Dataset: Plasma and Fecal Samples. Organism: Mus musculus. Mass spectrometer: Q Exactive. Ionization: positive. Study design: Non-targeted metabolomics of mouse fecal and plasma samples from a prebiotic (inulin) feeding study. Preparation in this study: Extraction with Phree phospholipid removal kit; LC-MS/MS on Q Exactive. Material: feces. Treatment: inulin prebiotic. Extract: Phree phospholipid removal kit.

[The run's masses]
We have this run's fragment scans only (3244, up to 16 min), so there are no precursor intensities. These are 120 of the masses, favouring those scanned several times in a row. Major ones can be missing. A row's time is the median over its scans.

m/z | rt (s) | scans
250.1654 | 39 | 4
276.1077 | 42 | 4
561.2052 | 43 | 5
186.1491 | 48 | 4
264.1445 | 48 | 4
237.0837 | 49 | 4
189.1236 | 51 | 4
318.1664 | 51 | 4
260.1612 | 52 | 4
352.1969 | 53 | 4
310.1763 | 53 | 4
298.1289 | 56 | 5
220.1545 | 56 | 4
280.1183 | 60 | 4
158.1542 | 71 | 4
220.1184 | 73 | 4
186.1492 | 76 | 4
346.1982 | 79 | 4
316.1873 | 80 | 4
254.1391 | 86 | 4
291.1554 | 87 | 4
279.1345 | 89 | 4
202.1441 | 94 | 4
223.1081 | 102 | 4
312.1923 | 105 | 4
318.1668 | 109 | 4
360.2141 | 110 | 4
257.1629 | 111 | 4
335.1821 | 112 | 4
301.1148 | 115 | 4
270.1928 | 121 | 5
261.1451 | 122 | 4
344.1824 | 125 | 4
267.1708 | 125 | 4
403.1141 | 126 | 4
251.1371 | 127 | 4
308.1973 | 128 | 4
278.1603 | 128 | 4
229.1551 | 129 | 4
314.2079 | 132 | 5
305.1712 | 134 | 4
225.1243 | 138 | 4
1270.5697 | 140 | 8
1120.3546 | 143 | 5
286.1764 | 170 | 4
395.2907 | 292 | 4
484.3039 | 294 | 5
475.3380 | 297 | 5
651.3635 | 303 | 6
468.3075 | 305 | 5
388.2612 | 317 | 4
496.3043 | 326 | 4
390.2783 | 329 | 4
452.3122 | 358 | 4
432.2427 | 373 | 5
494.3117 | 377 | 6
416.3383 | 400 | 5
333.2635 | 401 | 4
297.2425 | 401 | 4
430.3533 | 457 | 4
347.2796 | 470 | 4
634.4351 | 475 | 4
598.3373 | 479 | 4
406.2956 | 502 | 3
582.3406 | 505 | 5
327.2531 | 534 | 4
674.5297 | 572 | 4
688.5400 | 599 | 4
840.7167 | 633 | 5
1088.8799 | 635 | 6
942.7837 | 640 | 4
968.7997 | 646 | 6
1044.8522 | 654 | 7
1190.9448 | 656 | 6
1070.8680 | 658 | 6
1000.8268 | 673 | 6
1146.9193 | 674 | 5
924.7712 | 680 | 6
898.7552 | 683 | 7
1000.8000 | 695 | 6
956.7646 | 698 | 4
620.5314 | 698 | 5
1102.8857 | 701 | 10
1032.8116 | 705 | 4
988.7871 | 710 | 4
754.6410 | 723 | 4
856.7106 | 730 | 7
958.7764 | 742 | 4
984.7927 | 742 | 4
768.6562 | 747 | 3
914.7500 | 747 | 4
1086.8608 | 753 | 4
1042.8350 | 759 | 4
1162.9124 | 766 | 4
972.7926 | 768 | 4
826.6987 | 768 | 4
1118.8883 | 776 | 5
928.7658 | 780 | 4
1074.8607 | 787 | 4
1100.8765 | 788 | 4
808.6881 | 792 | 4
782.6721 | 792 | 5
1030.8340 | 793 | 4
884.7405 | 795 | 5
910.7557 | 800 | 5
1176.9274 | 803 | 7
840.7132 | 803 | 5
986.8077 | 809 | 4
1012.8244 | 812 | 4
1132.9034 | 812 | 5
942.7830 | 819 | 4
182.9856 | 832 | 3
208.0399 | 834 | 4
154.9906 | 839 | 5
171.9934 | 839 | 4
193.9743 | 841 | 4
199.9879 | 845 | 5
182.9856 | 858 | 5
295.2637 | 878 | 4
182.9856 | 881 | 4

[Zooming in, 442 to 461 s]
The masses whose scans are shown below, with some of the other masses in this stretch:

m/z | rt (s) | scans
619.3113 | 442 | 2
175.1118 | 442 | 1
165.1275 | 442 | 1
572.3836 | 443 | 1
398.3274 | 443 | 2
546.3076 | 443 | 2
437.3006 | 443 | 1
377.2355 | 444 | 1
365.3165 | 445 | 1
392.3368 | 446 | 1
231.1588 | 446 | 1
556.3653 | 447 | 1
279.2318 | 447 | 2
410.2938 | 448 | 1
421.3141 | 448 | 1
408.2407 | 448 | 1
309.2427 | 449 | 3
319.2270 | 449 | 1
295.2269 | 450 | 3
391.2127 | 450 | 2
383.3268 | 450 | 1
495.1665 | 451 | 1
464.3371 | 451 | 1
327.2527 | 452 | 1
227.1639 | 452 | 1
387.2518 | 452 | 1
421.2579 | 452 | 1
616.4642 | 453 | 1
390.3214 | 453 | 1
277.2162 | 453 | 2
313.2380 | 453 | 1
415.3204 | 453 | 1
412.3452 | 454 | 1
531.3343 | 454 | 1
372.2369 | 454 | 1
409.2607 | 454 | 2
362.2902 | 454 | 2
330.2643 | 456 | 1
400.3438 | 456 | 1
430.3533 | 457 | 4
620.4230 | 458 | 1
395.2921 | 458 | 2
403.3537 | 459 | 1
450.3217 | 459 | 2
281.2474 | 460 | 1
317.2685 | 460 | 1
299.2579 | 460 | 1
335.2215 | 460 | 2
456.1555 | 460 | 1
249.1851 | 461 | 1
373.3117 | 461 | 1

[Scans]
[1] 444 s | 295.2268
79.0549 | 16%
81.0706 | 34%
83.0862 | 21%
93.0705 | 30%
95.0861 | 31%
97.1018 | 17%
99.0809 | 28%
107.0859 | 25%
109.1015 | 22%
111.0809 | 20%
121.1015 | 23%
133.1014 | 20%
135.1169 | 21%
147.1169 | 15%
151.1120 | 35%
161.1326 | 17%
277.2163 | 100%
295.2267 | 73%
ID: The ion is C18H31O3+.
Annotated peaks:
- m/z 79.0549 C6H7+
- m/z 81.0706 C6H9+
- m/z 83.0862 C6H11+
- m/z 93.0705 C7H9+
- m/z 95.0861 C7H11+
- m/z 97.1018 C7H13+
- m/z 99.0809 C6H11O+
- m/z 107.0859 C8H11+
- m/z 109.1015 C8H13+
- m/z 111.0809 C7H11O+
- m/z 121.1015 C9H13+
- m/z 133.1014 C10H13+
- m/z 135.1169 C10H15+
- m/z 147.1169 C11H15+
- m/z 151.1120 C10H15O+
- m/z 161.1326 C12H17+
- m/z 277.2163 C18H29O2+ (loss of H2O)
- m/z 295.2267 precursor

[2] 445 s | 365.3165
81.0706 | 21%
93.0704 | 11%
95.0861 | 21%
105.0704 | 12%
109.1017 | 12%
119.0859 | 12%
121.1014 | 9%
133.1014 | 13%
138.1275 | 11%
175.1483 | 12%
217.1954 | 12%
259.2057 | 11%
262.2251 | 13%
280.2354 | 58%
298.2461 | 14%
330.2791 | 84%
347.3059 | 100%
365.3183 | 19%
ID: Tentatively the lipid FA 18:3;O amide of putrescine (C22H40N2O2, [M+H]+).
Annotated peaks:
- m/z 81.0706 C6H9+
- m/z 93.0704 C7H9+
- m/z 95.0861 C7H11+
- m/z 105.0704 C8H9+
- m/z 109.1017 C8H13+
- m/z 119.0859 C9H11+
- m/z 121.1014 C9H13+
- m/z 133.1014 C10H13+
- m/z 138.1275 C9H16N+
- m/z 175.1483 C13H19+
- m/z 217.1954 C16H25+
- m/z 330.2791 C22H36NO+ (loss of H2O + NH3)
- m/z 347.3059 C22H39N2O+ (loss of H2O)
- m/z 365.3183 precursor

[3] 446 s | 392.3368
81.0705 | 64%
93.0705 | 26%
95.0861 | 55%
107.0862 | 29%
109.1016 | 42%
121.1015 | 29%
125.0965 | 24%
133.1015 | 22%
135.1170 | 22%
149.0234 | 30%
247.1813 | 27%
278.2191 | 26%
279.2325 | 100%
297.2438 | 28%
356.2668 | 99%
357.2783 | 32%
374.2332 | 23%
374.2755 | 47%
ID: By mass alone: 135.1170 C10H15+, 133.1015 C10H13+, 125.0965 C8H13O+, 121.1015 C9H13+, 109.1016 C8H13+, 107.0862 C8H11+, 95.0861 C7H11+, 93.0705 C7H9+, 81.0705 C6H9+.

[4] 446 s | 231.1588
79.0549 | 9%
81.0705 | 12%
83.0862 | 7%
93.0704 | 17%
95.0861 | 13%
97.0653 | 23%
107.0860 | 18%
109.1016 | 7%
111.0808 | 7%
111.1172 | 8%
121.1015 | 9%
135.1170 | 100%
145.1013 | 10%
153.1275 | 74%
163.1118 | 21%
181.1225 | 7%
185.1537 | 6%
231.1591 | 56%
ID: Tentatively 11-methoxy-11-oxoundecanoic acid, COC(=O)CCCCCCCCCC(=O)O or a related isomer (C12H22O4, [M+H]+).
Annotated peaks:
- m/z 79.0549 C6H7+
- m/z 81.0705 C6H9+
- m/z 83.0862 C6H11+
- m/z 93.0704 C7H9+
- m/z 95.0861 C7H11+
- m/z 97.0653 C6H9O+
- m/z 107.0860 C8H11+
- m/z 109.1016 C8H13+
- m/z 111.0808 C7H11O+
- m/z 111.1172 C8H15+
- m/z 121.1015 C9H13+
- m/z 135.1170 C10H15+
- m/z 145.1013 C11H13+
- m/z 153.1275 C10H17O+ (loss of C2H6O3)
- m/z 163.1118 C11H15O+
- m/z 181.1225 C11H17O2+
- m/z 185.1537 C11H21O2+ (loss of CH2O2)
- m/z 231.1591 precursor
Possible structures for C12H22O4 [M+H]+ (probability):
- 11-methoxy-11-oxoundecanoic acid, COC(=O)CCCCCCCCCC(=O)O, p=17%
- Dodecanedioic acid, O=C(O)CCCCCCCCCCC(=O)O, p=13%
- other, p=70%

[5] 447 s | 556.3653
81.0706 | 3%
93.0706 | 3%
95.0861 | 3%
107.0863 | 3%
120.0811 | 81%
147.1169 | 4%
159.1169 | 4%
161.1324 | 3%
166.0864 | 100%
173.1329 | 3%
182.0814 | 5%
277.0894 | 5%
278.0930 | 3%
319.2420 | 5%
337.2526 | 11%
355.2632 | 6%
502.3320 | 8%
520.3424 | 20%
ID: Ion C33H50NO6+, likely [M+H]+ of C33H49NO6; structure open.
Annotated peaks:
- m/z 120.0811 C8H10N+
- m/z 166.0864 C9H12NO2+
- m/z 182.0814 C9H12NO3+
- m/z 319.2420 C24H31+
- m/z 337.2526 C24H33O+
- m/z 355.2632 C24H35O2+
- m/z 502.3320 C33H44NO3+ (loss of 3 H2O)
- m/z 520.3424 C33H46NO4+ (loss of 2 H2O)
Possible structures for C33H49NO6 [M+H]+ (probability):
- Tyr-HDCA, CC(CCC(=O)NC(Cc1ccc(O)cc1)C(=O)O)C1CCC2C3CC(O)C4CC(O)CCC4(C)C3CCC12C (in silico), p=18%
- Tyr-DCA, CC(CCC(=O)NC(Cc1ccc(O)cc1)C(=O)O)C1CCC2C3CCC4CC(O)CCC4(C)C3CC(O)C12C, p=3%
- other, p=79%

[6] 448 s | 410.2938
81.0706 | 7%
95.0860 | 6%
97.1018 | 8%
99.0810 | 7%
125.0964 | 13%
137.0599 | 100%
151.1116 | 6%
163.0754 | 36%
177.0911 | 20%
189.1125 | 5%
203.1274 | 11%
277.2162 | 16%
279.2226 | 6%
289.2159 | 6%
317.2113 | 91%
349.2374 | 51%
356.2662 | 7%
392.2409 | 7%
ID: By mass alone: 125.0964 C8H13O+, 99.0810 C6H11O+, 97.1018 C7H13+, 95.0860 C7H11+, 81.0706 C6H9+.

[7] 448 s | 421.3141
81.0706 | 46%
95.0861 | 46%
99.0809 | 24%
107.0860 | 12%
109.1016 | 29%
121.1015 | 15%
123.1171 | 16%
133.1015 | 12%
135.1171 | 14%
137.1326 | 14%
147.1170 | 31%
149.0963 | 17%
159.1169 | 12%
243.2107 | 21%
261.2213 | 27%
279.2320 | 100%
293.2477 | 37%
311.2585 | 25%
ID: Candidate ion formulas, none certain: C26H45O2S+, score 0.11. By mass alone: 159.1169 C12H15+, 149.0963 C10H13O+, 147.1170 C11H15+, 137.1326 C10H17+, 135.1171 C10H15+, 133.1015 C10H13+, 123.1171 C9H15+, 121.1015 C9H13+, 109.1016 C8H13+, 107.0860 C8H11+, 99.0809 C6H11O+, 95.0861 C7H11+, 81.0706 C6H9+.

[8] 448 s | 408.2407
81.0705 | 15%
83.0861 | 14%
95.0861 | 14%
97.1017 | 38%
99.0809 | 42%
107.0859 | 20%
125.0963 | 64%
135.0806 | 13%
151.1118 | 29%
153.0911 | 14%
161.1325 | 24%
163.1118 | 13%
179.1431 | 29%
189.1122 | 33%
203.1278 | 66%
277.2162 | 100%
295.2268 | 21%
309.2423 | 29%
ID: Candidate ion formulas, none certain: C19H38NO6S+, score 0.75. Under C19H38NO6S+: fragment formulas: 309.2423 C19H33O3+, 295.2268 C18H31O3+, 277.2162 C18H29O2+, 203.1278 C10H19O4+, 189.1122 C9H17O4+, 179.1431 C12H19O+, 163.1118 C11H15O+, 161.1325 C12H17+, 153.0911 C9H13O2+, 151.1118 C10H15O+, 135.0806 C9H11O+, 125.0963 C8H13O+, 107.0859 C8H11+, 99.0809 C6H11O+, 97.1017 C7H13+, 95.0861 C7H11+, 83.0861 C6H11+, 81.0705 C6H9+.

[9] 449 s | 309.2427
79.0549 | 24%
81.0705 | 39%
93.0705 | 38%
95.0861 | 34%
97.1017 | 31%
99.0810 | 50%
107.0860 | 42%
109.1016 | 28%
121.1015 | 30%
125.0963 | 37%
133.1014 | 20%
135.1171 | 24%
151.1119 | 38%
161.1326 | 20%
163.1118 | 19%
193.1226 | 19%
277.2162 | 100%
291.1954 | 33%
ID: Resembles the [M+H]+ spectrum of FA 18:3;O (m/z 295.2268); the precursor differs by +CH2. 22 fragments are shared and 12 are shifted. So [M+H]+ of C19H32O3. The link is tentative.
Annotated peaks:
- m/z 79.0549 C6H7+
- m/z 81.0705 C6H9+
- m/z 93.0705 C7H9+
- m/z 95.0861 C7H11+
- m/z 97.1017 C7H13+
- m/z 99.0810 C6H11O+
- m/z 107.0860 C8H11+
- m/z 109.1016 C8H13+
- m/z 121.1015 C9H13+
- m/z 125.0963 C8H13O+
- m/z 133.1014 C10H13+
- m/z 135.1171 C10H15+
- m/z 151.1119 C10H15O+
- m/z 161.1326 C12H17+
- m/z 163.1118 C11H15O+
- m/z 277.2162 C18H29O2+ (loss of CH4O)

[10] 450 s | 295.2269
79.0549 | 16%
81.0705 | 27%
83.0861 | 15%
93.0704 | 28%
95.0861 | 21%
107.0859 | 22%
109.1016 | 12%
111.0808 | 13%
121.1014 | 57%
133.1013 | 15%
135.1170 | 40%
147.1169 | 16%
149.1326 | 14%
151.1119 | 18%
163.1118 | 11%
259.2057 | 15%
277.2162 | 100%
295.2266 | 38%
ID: The ion is C18H31O3+.
Annotated peaks:
- m/z 79.0549 C6H7+
- m/z 81.0705 C6H9+
- m/z 83.0861 C6H11+
- m/z 93.0704 C7H9+
- m/z 95.0861 C7H11+
- m/z 107.0859 C8H11+
- m/z 109.1016 C8H13+
- m/z 111.0808 C7H11O+
- m/z 121.1014 C9H13+
- m/z 133.1013 C10H13+
- m/z 135.1170 C10H15+
- m/z 147.1169 C11H15+
- m/z 149.1326 C11H17+
- m/z 151.1119 C10H15O+
- m/z 163.1118 C11H15O+
- m/z 259.2057 C18H27O+ (loss of 2 H2O)
- m/z 277.2162 C18H29O2+ (loss of H2O)
- m/z 295.2266 precursor

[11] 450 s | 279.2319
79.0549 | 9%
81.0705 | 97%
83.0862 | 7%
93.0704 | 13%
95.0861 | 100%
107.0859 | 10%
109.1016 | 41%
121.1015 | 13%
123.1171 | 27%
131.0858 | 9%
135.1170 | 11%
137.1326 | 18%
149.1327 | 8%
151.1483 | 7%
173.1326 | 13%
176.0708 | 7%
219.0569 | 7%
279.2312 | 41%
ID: Lipid FA 18:3 (C18H30O2, [M+H]+), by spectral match.
Annotated peaks:
- m/z 79.0549 C6H7+
- m/z 81.0705 C6H9+
- m/z 83.0862 C6H11+
- m/z 93.0704 C7H9+
- m/z 95.0861 C7H11+
- m/z 107.0859 C8H11+
- m/z 109.1016 C8H13+
- m/z 121.1015 C9H13+
- m/z 123.1171 C9H15+
- m/z 131.0858 C10H11+
- m/z 135.1170 C10H15+
- m/z 137.1326 C10H17+
- m/z 149.1327 C11H17+
- m/z 151.1483 C11H19+
- m/z 279.2312 precursor

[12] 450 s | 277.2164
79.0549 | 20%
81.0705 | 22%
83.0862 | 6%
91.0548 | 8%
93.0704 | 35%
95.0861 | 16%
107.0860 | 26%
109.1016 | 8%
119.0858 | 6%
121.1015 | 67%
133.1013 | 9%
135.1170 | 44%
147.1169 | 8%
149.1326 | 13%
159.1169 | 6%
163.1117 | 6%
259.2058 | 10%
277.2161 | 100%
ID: The ion is C18H29O2+.
Annotated peaks:
- m/z 79.0549 C6H7+
- m/z 81.0705 C6H9+
- m/z 83.0862 C6H11+
- m/z 91.0548 C7H7+
- m/z 93.0704 C7H9+
- m/z 95.0861 C7H11+
- m/z 107.0860 C8H11+
- m/z 109.1016 C8H13+
- m/z 119.0858 C9H11+
- m/z 121.1015 C9H13+
- m/z 133.1013 C10H13+
- m/z 135.1170 C10H15+
- m/z 147.1169 C11H15+
- m/z 149.1326 C11H17+
- m/z 159.1169 C12H15+
- m/z 163.1117 C11H15O+
- m/z 259.2058 C18H27O+ (loss of H2O)
- m/z 277.2161 precursor

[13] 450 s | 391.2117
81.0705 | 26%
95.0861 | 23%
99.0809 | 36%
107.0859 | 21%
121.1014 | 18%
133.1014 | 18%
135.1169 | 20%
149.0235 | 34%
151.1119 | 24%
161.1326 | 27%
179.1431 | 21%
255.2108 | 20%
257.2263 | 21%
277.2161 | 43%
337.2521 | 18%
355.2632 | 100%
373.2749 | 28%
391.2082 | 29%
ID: By mass alone: 161.1326 C12H17+, 135.1169 C10H15+, 133.1014 C10H13+, 121.1014 C9H13+, 107.0859 C8H11+, 99.0809 C6H11O+, 95.0861 C7H11+, 81.0705 C6H9+.

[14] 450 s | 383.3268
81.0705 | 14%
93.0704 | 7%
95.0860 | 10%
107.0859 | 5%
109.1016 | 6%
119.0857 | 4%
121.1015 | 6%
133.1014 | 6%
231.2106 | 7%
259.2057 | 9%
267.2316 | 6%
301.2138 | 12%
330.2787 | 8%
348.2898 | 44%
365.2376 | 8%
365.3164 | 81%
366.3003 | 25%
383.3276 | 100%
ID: Ion C22H43N2O3+, likely [M+H]+ of C22H42N2O3; structure open.
Annotated peaks:
- m/z 81.0705 C6H9+
- m/z 93.0704 C7H9+
- m/z 95.0860 C7H11+
- m/z 107.0859 C8H11+
- m/z 109.1016 C8H13+
- m/z 119.0857 C9H11+
- m/z 121.1015 C9H13+
- m/z 133.1014 C10H13+
- m/z 267.2316 C17H31O2+
- m/z 330.2787 C22H36NO+ (loss of 2 H2O + NH3)
- m/z 348.2898 C22H38NO2+ (loss of H2O + NH3)
- m/z 365.3164 C22H41N2O2+ (loss of H2O)
- m/z 366.3003 C22H40NO3+ (loss of NH3)
- m/z 383.3276 precursor

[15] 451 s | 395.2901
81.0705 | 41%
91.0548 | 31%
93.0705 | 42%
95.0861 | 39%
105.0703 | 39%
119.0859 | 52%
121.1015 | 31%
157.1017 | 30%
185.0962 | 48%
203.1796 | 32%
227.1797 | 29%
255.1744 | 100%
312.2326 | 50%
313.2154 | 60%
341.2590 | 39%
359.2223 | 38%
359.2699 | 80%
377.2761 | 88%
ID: Precursor loses 2 H2O to 359.2699, 3 H2O to 341.2590. By mass alone: 157.1017 C12H13+, 121.1015 C9H13+, 119.0859 C9H11+, 105.0703 C8H9+, 95.0861 C7H11+, 93.0705 C7H9+, 91.0548 C7H7+, 81.0705 C6H9+. Commonly read as 91.0548 (benzyl or tropylium), though other structures fit.

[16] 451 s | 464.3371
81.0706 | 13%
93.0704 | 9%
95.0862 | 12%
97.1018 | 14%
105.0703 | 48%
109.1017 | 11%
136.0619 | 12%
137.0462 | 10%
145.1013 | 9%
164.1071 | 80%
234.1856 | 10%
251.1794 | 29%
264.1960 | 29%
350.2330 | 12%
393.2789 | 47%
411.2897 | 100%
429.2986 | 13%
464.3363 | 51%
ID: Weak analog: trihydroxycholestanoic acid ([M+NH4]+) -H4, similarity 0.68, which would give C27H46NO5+. Candidate ion formulas, none certain: C27H46NO5+, score 0.88. Top candidate: [M+H]+ of C27H45NO5. Under C27H46NO5+: fragment formulas: 411.2897 C27H39O3+, 393.2789 C27H37O2+, 350.2330 C20H32NO4+, 264.1960 C16H26NO2+, 251.1794 C19H23+, 234.1856 C15H24NO+, 164.1071 C10H14NO+, 145.1013 C11H13+, 109.1017 C8H13+, 105.0703 C8H9+, 97.1018 C7H13+, 95.0862 C7H11+, 93.0704 C7H9+, 81.0706 C6H9+.

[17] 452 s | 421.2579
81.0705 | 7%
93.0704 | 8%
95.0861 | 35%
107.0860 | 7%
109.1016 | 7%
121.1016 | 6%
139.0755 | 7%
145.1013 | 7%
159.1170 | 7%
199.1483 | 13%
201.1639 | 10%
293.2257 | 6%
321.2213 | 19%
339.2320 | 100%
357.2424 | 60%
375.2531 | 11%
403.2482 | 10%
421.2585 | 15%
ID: The ion is C24H37O6+.
Annotated peaks:
- m/z 81.0705 C6H9+
- m/z 93.0704 C7H9+
- m/z 95.0861 C7H11+
- m/z 107.0860 C8H11+
- m/z 109.1016 C8H13+
- m/z 121.1016 C9H13+
- m/z 139.0755 C8H11O2+
- m/z 145.1013 C11H13+
- m/z 159.1170 C12H15+
- m/z 199.1483 C15H19+
- m/z 201.1639 C15H21+
- m/z 293.2257 C22H29+
- m/z 321.2213 C23H29O+
- m/z 339.2320 C23H31O2+
- m/z 357.2424 C23H33O3+ (loss of CH2O2 + H2O)
- m/z 375.2531 C23H35O4+ (loss of CH2O2)
- m/z 403.2482 C24H35O5+ (loss of H2O)
- m/z 421.2585 precursor

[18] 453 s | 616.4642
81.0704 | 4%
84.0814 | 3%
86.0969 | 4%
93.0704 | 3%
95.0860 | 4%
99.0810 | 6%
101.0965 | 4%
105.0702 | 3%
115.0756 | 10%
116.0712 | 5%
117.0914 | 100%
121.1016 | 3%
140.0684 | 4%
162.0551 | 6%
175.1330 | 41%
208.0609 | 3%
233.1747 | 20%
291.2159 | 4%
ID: PPG (10), CC(O)COC(C)COC(C)COC(C)COC(C)COC(C)COC(C)COC(C)COC(C)COC(C)CO or a close isomer (C30H62O11, [M+NH4]+). Class: Organooxygen compounds.
Annotated peaks:
- m/z 95.0860 C7H11+
- m/z 99.0810 C6H11O+
- m/z 115.0756 C6H11O2+
- m/z 117.0914 C6H13O2+
- m/z 162.0551 C9H8NO2+
- m/z 175.1330 C9H19O3+
- m/z 233.1747 C12H25O4+
Possible structures for C30H62O11 [M+NH4]+ (probability):
- PPG (10), CC(O)COC(C)COC(C)COC(C)COC(C)COC(C)COC(C)COC(C)COC(C)COC(C)CO, p=46%
- CC(O)COC(C)COC(C)COC(C)COC(C)COCC(C)OCC(C)OCC(C)OCC(C)OCC(C)O, p=10%
- other, p=44%

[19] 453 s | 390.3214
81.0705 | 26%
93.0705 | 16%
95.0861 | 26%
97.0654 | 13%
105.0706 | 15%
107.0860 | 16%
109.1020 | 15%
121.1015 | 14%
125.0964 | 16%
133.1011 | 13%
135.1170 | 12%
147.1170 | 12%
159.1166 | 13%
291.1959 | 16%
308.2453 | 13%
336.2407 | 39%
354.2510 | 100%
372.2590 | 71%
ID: Tentative composition C21H44NO5+. This spectrum alone may not be enough to confirm it.
Annotated peaks:
- m/z 81.0705 C6H9+
- m/z 93.0705 C7H9+
- m/z 95.0861 C7H11+
- m/z 97.0654 C6H9O+
- m/z 105.0706 C8H9+
- m/z 107.0860 C8H11+
- m/z 109.1020 C8H13+
- m/z 121.1015 C9H13+
- m/z 125.0964 C8H13O+
- m/z 133.1011 C10H13+
- m/z 135.1170 C10H15+
- m/z 147.1170 C11H15+
- m/z 159.1166 C12H15+
- m/z 308.2453 C15H34NO5+ (loss of C6H10)

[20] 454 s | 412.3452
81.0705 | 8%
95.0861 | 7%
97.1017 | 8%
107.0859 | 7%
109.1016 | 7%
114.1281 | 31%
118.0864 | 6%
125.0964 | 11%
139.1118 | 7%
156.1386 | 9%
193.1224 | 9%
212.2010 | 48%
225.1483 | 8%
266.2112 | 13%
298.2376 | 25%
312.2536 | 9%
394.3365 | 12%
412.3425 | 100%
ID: Precursor loses H2O to 394.3365. By mass alone: 156.1386 C9H18NO+, 125.0964 C8H13O+, 118.0864 C5H12NO2+, 114.1281 C7H16N+, 109.1016 C8H13+, 107.0859 C8H11+, 97.1017 C7H13+, 95.0861 C7H11+, 81.0705 C6H9+.

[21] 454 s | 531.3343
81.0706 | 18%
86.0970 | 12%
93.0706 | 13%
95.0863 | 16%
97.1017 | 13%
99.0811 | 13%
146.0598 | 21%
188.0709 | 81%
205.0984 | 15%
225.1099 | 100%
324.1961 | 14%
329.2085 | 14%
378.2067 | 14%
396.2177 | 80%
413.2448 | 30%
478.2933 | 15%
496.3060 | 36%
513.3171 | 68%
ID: By mass alone: 99.0811 C6H11O+, 97.1017 C7H13+, 95.0863 C7H11+, 93.0706 C7H9+, 86.0970 C5H12N+, 81.0706 C6H9+.

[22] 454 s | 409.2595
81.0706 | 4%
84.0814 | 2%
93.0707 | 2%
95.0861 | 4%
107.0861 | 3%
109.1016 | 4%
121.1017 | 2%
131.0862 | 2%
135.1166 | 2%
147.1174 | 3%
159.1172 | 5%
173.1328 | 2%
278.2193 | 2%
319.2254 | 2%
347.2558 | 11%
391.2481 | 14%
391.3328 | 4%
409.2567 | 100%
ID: By mass alone: 173.1328 C13H17+, 159.1172 C12H15+, 147.1174 C11H15+, 135.1166 C10H15+, 131.0862 C10H11+, 121.1017 C9H13+, 109.1016 C8H13+, 107.0861 C8H11+, 95.0861 C7H11+, 93.0707 C7H9+, 84.0814 C5H10N+, 81.0706 C6H9+.

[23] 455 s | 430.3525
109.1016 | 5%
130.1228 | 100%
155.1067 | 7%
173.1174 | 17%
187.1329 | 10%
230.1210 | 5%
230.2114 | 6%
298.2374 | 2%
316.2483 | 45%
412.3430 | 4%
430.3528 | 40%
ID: Tentative composition C24H48NO5+. This scan alone may not settle the call.
Annotated peaks:
- m/z 109.1016 C8H13+
- m/z 130.1228 C7H16NO+
- m/z 155.1067 C9H15O2+
- m/z 173.1174 C9H17O3+
- m/z 187.1329 C10H19O3+
- m/z 230.2114 C13H28NO2+
- m/z 316.2483 C17H34NO4+
- m/z 412.3430 C24H46NO4+ (loss of H2O)
- m/z 430.3528 precursor

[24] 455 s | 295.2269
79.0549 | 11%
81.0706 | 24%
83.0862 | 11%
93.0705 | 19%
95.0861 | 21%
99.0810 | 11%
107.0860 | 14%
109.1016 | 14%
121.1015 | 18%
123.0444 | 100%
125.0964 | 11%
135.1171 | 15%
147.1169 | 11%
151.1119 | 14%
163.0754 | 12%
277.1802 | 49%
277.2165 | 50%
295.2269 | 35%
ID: The ion is C18H31O3+.
Annotated peaks:
- m/z 79.0549 C6H7+
- m/z 81.0706 C6H9+
- m/z 83.0862 C6H11+
- m/z 93.0705 C7H9+
- m/z 95.0861 C7H11+
- m/z 99.0810 C6H11O+
- m/z 107.0860 C8H11+
- m/z 109.1016 C8H13+
- m/z 121.1015 C9H13+
- m/z 123.0444 C7H7O2+
- m/z 125.0964 C8H13O+
- m/z 135.1171 C10H15+
- m/z 147.1169 C11H15+
- m/z 151.1119 C10H15O+
- m/z 277.2165 C18H29O2+ (loss of H2O)
- m/z 295.2269 precursor

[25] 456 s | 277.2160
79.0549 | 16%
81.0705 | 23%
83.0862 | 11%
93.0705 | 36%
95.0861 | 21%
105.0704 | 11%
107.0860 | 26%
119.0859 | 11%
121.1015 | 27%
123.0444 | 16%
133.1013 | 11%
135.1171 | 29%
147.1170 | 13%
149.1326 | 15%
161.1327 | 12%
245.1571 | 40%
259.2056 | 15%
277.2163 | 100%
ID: The ion is C18H29O2+.
Annotated peaks:
- m/z 79.0549 C6H7+
- m/z 81.0705 C6H9+
- m/z 83.0862 C6H11+
- m/z 93.0705 C7H9+
- m/z 95.0861 C7H11+
- m/z 105.0704 C8H9+
- m/z 107.0860 C8H11+
- m/z 119.0859 C9H11+
- m/z 121.1015 C9H13+
- m/z 123.0444 C7H7O2+
- m/z 133.1013 C10H13+
- m/z 135.1171 C10H15+
- m/z 147.1170 C11H15+
- m/z 149.1326 C11H17+
- m/z 161.1327 C12H17+
- m/z 259.2056 C18H27O+ (loss of H2O)
- m/z 277.2163 precursor

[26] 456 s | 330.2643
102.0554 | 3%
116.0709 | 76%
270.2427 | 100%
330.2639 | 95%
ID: The ion is C18H36NO4+.
Annotated peaks:
- m/z 116.0709 C5H10NO2+
- m/z 270.2427 C16H32NO2+ (loss of C2H4O2)
- m/z 330.2639 precursor
Possible structures for C18H35NO4 [M+H]+ (probability):
- 3-[2-carboxyethyl(dodecyl)amino]propanoic acid, CCCCCCCCCCCCN(CCC(=O)O)CCC(=O)O, p=7%
- CCCCCCCCCCCCNC(C(=O)O)C(C)OC(C)=O, p=5%
- other, p=88%

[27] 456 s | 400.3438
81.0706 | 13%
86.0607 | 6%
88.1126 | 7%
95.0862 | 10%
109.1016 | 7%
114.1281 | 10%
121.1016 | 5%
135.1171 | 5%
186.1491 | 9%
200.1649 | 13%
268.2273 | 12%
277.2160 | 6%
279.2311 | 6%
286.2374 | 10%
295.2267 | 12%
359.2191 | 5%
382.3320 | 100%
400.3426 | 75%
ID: Tentative composition C23H46NO4+. This scan alone may not settle the call.
Annotated peaks:
- m/z 81.0706 C6H9+
- m/z 86.0607 C4H8NO+
- m/z 88.1126 C5H14N+
- m/z 95.0862 C7H11+
- m/z 109.1016 C8H13+
- m/z 114.1281 C7H16N+
- m/z 121.1016 C9H13+
- m/z 135.1171 C10H15+
- m/z 186.1491 C10H20NO2+
- m/z 200.1649 C11H22NO2+
- m/z 268.2273 C16H30NO2+
- m/z 286.2374 C16H32NO3+
- m/z 382.3320 C23H44NO3+ (loss of H2O)
- m/z 400.3426 precursor

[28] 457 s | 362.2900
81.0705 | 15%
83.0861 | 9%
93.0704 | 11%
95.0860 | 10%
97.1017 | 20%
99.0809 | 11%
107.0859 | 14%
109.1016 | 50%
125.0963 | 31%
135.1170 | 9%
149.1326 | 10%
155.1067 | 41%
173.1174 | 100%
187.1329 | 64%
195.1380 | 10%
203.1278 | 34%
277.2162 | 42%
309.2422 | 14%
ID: Ion C19H40NO5+, likely [M+NH4]+ of C19H36O5; structure open.
Annotated peaks:
- m/z 81.0705 C6H9+
- m/z 83.0861 C6H11+
- m/z 93.0704 C7H9+
- m/z 95.0860 C7H11+
- m/z 97.1017 C7H13+
- m/z 99.0809 C6H11O+
- m/z 107.0859 C8H11+
- m/z 109.1016 C8H13+
- m/z 125.0963 C8H13O+
- m/z 135.1170 C10H15+
- m/z 149.1326 C11H17+
- m/z 155.1067 C9H15O2+
- m/z 173.1174 C9H17O3+
- m/z 187.1329 C10H19O3+
- m/z 195.1380 C12H19O2+
- m/z 203.1278 C10H19O4+
- m/z 277.2162 C18H29O2+
- m/z 309.2422 C19H33O3+ (loss of 2 H2O + NH3)

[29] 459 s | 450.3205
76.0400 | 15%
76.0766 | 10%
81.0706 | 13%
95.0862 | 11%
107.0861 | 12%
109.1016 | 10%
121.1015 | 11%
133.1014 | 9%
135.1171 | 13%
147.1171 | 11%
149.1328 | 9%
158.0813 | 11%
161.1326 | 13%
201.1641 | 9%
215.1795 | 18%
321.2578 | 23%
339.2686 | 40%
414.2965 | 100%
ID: The ion is C26H44NO5+.
Annotated peaks:
- m/z 76.0400 C2H6NO2+
- m/z 76.0766 C3H10NO+
- m/z 81.0706 C6H9+
- m/z 95.0862 C7H11+
- m/z 107.0861 C8H11+
- m/z 109.1016 C8H13+
- m/z 121.1015 C9H13+
- m/z 133.1014 C10H13+
- m/z 135.1171 C10H15+
- m/z 147.1171 C11H15+
- m/z 149.1328 C11H17+
- m/z 158.0813 C7H12NO3+
- m/z 161.1326 C12H17+
- m/z 201.1641 C15H21+
- m/z 215.1795 C16H23+
- m/z 321.2578 C24H33+
- m/z 339.2686 C24H35O+

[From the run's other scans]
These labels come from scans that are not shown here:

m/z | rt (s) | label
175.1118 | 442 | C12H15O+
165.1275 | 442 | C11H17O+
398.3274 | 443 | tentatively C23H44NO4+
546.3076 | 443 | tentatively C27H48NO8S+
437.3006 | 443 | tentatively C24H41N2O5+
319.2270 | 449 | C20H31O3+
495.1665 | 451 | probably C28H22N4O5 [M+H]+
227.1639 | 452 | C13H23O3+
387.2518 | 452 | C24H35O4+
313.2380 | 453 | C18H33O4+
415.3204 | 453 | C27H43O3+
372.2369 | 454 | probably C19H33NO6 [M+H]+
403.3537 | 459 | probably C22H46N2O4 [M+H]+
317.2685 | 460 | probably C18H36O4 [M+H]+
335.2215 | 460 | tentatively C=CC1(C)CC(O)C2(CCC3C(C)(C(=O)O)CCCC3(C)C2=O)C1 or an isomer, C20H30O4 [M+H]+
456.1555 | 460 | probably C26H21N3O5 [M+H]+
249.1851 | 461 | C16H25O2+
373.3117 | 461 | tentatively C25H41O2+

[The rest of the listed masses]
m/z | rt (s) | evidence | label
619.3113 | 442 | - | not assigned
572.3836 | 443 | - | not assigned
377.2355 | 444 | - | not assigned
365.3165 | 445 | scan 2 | tentatively FA 18:3;O amide of putrescine, C22H40N2O2 [M+H]+
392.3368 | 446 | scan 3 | not assigned
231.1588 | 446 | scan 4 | tentatively 11-methoxy-11-oxoundecanoic acid or an isomer, C12H22O4 [M+H]+
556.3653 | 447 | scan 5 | probably C33H49NO6 [M+H]+
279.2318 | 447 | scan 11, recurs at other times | putatively FA 18:3, C18H30O2 [M+H]+ (perhaps background, or a peak's tail)
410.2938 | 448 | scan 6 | not assigned
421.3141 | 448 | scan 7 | not assigned
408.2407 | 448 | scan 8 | not assigned
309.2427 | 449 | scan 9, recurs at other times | probably C19H32O3 [M+H]+ (perhaps background, or a peak's tail)
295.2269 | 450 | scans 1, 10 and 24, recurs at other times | C18H31O3+ (perhaps background, or a peak's tail)
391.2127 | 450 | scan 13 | not assigned
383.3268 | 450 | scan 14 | probably C22H42N2O3 [M+H]+
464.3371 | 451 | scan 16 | not assigned
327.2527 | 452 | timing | probably [M+H-H2O]+ of the molecule that gives 362.2902 (C19H36O5)
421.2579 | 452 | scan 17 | C24H37O6+
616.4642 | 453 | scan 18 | PPG (10) or an isomer, C30H62O11 [M+NH4]+, usually a lab contaminant
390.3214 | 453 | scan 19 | tentatively C21H44NO5+
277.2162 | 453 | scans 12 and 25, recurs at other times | C18H29O2+ (perhaps background, or a peak's tail)
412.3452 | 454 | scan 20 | not assigned
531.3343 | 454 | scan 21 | not assigned
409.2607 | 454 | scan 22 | not assigned
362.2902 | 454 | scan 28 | probably C19H36O5 [M+NH4]+
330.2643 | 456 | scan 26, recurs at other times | C18H36NO4+ (perhaps background, or a peak's tail)
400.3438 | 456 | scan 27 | tentatively C23H46NO4+
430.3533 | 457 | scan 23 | tentatively C24H48NO5+
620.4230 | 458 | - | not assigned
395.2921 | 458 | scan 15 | not assigned
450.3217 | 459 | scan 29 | C26H44NO5+
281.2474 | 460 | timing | probably [M+H-2H2O]+ of the molecule that gives 317.2685 (C18H36O4)
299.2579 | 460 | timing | probably [M+H-H2O]+ of the molecule that gives 317.2685 (C18H36O4)

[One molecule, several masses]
- At 454 s, 2 masses probably come from one molecule, C19H36O5: 362.2902 [M+NH4]+ and 327.2527 [M+H-H2O]+.
- At 460 s, 3 masses probably come from one molecule, C18H36O4: 317.2685 [M+H]+, 299.2579 [M+H-H2O]+ and 281.2474 [M+H-2H2O]+.